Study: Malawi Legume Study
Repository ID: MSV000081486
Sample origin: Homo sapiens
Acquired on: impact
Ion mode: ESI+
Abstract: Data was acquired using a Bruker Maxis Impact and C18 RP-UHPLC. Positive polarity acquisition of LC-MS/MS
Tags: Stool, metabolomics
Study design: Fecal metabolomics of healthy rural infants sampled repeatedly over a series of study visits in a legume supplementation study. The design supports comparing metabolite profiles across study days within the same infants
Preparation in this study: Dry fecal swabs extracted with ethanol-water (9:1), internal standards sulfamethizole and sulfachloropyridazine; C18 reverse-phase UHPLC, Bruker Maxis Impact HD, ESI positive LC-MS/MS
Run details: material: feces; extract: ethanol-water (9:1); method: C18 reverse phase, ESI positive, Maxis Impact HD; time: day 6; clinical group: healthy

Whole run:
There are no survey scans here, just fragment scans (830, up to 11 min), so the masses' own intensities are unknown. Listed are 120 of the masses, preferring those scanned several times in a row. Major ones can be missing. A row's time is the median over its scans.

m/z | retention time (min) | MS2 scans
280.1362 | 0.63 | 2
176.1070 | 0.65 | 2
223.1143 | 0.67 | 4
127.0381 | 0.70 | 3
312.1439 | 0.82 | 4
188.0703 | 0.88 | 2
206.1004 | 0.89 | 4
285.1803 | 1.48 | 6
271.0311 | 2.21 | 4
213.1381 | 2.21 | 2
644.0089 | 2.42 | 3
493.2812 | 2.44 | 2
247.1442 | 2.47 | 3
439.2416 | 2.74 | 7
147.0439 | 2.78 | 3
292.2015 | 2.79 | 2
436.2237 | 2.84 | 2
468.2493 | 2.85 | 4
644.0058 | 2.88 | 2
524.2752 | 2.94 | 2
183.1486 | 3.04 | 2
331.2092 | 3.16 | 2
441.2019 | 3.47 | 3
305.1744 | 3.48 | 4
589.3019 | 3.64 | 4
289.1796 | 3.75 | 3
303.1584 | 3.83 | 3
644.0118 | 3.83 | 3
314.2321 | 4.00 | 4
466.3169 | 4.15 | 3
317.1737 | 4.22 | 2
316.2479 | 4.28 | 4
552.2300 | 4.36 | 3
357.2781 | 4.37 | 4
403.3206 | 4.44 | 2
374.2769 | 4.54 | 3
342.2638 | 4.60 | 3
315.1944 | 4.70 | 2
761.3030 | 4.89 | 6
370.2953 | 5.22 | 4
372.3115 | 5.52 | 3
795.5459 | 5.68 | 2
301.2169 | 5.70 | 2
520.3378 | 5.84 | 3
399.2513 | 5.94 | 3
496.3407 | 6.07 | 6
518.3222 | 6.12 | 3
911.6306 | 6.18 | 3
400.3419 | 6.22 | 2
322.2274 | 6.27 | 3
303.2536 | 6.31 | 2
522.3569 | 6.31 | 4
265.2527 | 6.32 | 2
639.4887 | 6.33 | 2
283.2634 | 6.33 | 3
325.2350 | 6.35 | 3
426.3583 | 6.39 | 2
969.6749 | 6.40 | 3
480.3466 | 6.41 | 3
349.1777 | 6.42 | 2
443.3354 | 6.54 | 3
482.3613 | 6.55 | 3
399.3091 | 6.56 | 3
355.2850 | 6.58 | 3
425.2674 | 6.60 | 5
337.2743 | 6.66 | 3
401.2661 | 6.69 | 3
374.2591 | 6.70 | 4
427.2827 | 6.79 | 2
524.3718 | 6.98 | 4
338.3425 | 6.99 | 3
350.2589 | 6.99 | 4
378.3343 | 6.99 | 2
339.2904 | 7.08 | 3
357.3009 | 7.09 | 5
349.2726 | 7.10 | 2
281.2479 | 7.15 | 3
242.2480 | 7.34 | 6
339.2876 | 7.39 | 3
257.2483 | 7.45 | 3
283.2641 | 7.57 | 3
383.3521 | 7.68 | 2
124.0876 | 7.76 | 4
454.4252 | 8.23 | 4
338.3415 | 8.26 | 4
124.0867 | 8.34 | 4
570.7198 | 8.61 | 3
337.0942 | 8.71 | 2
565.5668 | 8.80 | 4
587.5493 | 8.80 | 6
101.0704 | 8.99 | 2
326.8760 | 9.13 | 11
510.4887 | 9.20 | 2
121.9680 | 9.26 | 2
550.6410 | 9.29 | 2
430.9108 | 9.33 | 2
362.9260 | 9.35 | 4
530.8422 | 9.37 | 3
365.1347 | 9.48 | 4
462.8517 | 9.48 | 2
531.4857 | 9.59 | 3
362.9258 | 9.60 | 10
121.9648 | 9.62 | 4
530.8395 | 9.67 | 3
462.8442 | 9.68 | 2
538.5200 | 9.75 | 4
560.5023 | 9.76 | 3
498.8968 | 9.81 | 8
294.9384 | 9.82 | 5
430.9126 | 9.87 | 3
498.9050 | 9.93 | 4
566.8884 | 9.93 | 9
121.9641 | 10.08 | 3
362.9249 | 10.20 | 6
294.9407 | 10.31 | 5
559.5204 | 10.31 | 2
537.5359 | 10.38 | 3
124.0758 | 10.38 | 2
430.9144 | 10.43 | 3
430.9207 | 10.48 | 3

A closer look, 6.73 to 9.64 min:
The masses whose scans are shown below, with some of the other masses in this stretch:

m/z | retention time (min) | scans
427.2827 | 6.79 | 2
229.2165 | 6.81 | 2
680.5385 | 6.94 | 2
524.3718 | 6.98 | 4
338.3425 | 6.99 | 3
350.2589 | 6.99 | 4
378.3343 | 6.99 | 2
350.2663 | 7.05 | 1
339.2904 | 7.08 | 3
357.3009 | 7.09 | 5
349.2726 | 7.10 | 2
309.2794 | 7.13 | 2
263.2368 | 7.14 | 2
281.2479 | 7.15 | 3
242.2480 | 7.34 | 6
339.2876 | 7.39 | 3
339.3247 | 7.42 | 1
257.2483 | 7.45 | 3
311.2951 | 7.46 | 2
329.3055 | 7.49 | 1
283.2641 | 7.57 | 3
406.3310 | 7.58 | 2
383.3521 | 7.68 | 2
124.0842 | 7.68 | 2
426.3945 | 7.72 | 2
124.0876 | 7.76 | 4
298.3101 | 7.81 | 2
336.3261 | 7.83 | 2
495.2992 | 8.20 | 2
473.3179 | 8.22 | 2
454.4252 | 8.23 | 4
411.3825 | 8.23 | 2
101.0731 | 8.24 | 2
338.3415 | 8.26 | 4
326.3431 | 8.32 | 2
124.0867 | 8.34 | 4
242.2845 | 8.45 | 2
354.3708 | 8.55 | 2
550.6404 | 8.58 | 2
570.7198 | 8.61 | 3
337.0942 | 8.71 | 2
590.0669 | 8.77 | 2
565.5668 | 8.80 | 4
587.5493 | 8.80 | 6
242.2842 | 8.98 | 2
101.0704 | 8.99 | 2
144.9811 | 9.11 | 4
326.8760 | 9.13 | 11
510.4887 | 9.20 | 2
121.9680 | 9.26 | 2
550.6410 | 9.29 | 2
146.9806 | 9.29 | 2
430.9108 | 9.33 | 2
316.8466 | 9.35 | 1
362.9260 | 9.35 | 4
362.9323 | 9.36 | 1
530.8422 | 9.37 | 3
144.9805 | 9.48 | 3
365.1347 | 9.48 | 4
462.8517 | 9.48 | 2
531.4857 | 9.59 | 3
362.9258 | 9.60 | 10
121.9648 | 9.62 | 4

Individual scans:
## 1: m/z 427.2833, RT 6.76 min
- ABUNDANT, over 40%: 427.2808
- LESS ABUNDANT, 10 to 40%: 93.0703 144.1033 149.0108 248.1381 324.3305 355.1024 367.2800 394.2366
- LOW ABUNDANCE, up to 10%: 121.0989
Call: Ion formula probably C25H40NaO4+. This scan alone may not settle the call.

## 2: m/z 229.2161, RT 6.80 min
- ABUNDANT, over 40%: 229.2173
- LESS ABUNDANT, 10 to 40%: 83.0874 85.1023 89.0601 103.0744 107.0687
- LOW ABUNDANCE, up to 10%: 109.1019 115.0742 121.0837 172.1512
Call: C14H29O2+; most likely C14H28O2 as [M+H]+. No structure assigned.

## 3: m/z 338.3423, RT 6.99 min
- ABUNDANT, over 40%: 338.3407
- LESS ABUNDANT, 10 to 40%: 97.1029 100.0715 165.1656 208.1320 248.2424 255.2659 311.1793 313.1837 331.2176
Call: Ion formula C22H44NO+; adduct and structure open. This scan alone may not settle the call.

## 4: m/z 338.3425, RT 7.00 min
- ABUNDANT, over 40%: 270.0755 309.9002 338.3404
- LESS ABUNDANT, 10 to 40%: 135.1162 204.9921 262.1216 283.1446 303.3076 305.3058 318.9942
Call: Ion formula probably C22H44NO+. This scan alone may not settle the call.

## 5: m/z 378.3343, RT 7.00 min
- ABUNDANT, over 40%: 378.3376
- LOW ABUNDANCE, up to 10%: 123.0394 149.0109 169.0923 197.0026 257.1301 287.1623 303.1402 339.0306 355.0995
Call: Ion formula C22H45NNaO2+; adduct and structure open. Another ion of the same compound would help confirm this.

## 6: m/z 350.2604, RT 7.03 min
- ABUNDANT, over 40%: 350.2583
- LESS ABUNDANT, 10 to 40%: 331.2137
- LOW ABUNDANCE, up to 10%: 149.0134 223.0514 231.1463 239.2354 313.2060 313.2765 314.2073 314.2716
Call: No annotation.

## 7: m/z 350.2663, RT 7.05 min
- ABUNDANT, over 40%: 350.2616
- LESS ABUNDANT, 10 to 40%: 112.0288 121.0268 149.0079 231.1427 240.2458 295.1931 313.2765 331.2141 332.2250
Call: No annotation.

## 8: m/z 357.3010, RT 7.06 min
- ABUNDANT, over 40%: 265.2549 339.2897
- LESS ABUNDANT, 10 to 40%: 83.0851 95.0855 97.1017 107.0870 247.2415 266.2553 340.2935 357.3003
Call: Ion formula C21H41O4+; adduct and structure open. Confidence 1.00.
Peak formulas, by exact mass:
83.0851 C6H11+
95.0855 C7H11+
97.1017 C7H13+
247.2415 C18H31+
339.2897 C21H39O3+
357.3003 C21H41O4+ precursor

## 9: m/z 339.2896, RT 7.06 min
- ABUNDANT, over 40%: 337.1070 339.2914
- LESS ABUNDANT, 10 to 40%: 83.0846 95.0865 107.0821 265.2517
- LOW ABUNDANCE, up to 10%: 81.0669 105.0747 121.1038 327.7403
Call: C21H39O3+; most likely C21H38O3 as [M+H]+. No structure assigned.

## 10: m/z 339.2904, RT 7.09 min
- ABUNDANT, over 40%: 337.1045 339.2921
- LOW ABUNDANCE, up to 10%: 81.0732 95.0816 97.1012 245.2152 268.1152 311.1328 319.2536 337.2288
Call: Ion formula C21H39O3+; adduct and structure open. This scan alone may not settle the call.

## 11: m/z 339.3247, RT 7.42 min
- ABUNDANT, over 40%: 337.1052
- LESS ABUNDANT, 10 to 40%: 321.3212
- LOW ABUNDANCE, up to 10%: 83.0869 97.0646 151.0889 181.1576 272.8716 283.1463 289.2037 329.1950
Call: Ion formula probably C22H43O2+. This scan alone may not settle the call. Much of the strong signal is not assigned to this ion.

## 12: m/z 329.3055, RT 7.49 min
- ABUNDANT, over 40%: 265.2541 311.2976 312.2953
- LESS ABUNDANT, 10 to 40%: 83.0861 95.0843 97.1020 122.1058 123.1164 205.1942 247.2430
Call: Ion formula C20H41O3+; adduct and structure open.

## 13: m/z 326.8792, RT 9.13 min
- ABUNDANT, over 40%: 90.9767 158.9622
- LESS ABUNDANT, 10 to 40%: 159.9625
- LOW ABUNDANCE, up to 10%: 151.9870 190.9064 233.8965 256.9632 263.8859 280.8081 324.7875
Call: Reads as salt cluster ion (C2H4O4Cl2F3Na3K+). This scan alone may not settle the call. Confidence 0.88.

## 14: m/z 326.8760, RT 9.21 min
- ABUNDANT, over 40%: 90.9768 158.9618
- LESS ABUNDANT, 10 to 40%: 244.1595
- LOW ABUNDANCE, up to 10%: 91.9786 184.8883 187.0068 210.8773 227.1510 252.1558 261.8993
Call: Reads as salt cluster ion (C2H6O6Cl2Na4K+). Confidence 0.96.

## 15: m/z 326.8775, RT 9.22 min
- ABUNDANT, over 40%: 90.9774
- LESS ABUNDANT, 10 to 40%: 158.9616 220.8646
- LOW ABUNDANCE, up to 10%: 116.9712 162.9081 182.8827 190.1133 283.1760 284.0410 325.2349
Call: Reads as salt cluster ion (C2H6O6Cl2Na4K+). This scan alone may not settle the call. Confidence 0.94.

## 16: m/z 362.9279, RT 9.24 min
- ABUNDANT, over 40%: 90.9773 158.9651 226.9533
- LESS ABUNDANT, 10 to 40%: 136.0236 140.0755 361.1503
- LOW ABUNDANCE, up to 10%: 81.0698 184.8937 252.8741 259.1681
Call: Likely salt cluster ion. Confidence 0.80.

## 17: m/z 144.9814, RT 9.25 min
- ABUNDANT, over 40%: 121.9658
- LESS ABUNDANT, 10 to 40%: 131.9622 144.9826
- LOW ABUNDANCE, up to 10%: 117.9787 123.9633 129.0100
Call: Likely inorganic or metal-containing ion. Confidence 0.80.

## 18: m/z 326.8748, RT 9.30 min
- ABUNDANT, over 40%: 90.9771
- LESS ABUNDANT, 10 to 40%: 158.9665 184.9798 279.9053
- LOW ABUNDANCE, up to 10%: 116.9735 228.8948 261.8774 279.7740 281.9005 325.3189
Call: Reads as salt cluster ion (C2H4O4Cl2F3Na3K+). This scan alone may not settle the call. Confidence 0.93.

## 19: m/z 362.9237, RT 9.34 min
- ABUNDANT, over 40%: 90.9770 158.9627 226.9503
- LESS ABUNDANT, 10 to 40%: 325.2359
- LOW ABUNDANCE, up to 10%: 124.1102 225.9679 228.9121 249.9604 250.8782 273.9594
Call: Likely salt cluster ion. Confidence 0.80.

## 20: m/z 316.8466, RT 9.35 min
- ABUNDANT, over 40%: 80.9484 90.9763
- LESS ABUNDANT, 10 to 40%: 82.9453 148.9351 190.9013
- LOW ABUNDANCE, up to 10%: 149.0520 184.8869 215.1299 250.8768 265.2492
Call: Likely inorganic or metal-containing ion. Confidence 0.80.

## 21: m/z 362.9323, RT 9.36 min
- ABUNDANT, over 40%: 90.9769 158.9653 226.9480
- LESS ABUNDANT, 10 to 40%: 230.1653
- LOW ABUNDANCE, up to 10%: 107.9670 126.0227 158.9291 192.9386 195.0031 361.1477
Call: Reads as salt cluster ion (C2H9O10SNa6+). Confidence 0.97.

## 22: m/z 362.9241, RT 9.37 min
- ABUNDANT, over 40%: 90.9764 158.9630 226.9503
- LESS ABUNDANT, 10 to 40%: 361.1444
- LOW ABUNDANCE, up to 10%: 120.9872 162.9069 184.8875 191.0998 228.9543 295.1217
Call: Likely salt cluster ion. Confidence 0.80.

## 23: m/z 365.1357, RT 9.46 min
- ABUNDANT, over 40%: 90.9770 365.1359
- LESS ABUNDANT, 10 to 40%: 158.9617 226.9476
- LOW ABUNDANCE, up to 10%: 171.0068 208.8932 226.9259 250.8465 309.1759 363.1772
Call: Ion formula probably C20H22NaO5+. This scan alone may not settle the call. Much of the strong signal is not assigned to this ion.

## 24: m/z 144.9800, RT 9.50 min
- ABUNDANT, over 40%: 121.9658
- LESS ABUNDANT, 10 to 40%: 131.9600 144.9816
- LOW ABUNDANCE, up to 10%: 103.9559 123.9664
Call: Likely inorganic or metal-containing ion. Confidence 0.80.

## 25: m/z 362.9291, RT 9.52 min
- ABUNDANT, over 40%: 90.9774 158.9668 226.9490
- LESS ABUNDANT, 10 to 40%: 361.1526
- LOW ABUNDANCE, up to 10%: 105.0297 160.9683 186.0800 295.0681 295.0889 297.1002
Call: Likely salt cluster ion. Confidence 0.80.

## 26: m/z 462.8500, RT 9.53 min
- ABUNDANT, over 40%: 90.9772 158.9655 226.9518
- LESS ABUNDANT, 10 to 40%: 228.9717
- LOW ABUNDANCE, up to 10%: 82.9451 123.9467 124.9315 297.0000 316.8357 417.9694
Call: Reads as salt cluster ion (C4H8O10Cl2Na6K+). This scan alone may not settle the call. Confidence 0.82.

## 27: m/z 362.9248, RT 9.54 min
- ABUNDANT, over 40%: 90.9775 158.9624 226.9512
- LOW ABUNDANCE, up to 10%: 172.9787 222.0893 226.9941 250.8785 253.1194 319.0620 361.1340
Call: Likely salt cluster ion. Confidence 0.80.

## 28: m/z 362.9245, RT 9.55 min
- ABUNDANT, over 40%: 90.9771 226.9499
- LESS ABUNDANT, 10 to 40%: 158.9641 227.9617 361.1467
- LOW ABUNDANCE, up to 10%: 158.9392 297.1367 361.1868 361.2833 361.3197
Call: Likely salt cluster ion. Confidence 0.80.

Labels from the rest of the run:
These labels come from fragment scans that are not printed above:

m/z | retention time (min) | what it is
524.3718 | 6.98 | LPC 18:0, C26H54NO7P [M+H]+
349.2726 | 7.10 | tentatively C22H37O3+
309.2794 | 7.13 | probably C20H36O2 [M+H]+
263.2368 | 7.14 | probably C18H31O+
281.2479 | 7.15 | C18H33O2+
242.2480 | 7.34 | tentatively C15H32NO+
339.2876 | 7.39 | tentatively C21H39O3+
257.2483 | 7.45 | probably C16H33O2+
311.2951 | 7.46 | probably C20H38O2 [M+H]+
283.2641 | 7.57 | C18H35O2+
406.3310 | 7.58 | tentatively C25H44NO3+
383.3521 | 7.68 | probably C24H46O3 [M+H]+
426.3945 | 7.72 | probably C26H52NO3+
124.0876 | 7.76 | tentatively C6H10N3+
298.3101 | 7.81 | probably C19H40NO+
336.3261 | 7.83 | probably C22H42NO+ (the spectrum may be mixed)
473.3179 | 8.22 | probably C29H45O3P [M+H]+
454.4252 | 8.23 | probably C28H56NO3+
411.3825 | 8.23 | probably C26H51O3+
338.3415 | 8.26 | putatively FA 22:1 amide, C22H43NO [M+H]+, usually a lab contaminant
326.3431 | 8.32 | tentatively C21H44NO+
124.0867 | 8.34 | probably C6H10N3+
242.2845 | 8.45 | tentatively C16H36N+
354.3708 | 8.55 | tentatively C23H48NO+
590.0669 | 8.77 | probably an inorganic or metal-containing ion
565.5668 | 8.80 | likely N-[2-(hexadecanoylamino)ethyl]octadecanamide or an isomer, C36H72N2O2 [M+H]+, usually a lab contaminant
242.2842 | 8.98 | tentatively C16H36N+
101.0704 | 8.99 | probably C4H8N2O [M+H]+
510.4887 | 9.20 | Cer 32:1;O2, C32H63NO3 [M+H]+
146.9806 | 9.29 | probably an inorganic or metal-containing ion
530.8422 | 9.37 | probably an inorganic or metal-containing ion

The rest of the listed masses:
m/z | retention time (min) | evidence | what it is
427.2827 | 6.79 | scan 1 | tentatively C25H40NaO4+
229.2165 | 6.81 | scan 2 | probably C14H28O2 [M+H]+
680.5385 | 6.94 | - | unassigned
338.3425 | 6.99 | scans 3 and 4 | probably C22H44NO+
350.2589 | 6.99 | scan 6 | unassigned
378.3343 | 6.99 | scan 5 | probably C22H45NNaO2+
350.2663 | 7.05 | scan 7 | unassigned
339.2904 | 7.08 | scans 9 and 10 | probably C21H38O3 [M+H]+
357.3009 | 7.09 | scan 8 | C21H41O4+
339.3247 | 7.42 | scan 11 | tentatively C22H43O2+ (the spectrum may be mixed)
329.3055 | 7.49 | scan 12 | probably C20H41O3+
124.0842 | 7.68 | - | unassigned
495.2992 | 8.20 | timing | probably [M+Na]+ of the molecule that gives 473.3179 (C29H45O3P)
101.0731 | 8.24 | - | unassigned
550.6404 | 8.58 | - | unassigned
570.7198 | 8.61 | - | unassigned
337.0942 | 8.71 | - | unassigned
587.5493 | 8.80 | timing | probably [M+Na]+ of the molecule that gives 565.5668 (likely N-[2-(hexadecanoylamino)ethyl]octadecanamide or an isomer), usually a lab contaminant
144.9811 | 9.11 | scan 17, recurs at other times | probably an inorganic or metal-containing ion (perhaps background, or a peak's tail)
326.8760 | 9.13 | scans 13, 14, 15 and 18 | probably a salt cluster ion
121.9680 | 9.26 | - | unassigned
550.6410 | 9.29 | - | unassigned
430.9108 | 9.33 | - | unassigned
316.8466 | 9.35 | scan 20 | probably an inorganic or metal-containing ion
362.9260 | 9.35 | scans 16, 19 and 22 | probably a salt cluster ion
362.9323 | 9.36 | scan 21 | probably a salt cluster ion
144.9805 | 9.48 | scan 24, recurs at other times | probably an inorganic or metal-containing ion (perhaps background, or a peak's tail)
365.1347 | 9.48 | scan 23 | tentatively C20H22NaO5+ (the spectrum may be mixed)
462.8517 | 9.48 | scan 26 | probably a salt cluster ion
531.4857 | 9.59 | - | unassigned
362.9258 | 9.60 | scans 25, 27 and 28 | probably a salt cluster ion
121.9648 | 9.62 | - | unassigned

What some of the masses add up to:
- At 8.22 min, 2 masses probably come from one molecule, C29H45O3P: 473.3179 [M+H]+ and 495.2992 [M+Na]+.
- At 8.80 min, 2 masses probably come from one molecule, likely N-[2-(hexadecanoylamino)ethyl]octadecanamide or an isomer (C36H72N2O2), usually a lab contaminant: 565.5668 [M+H]+ and 587.5493 [M+Na]+.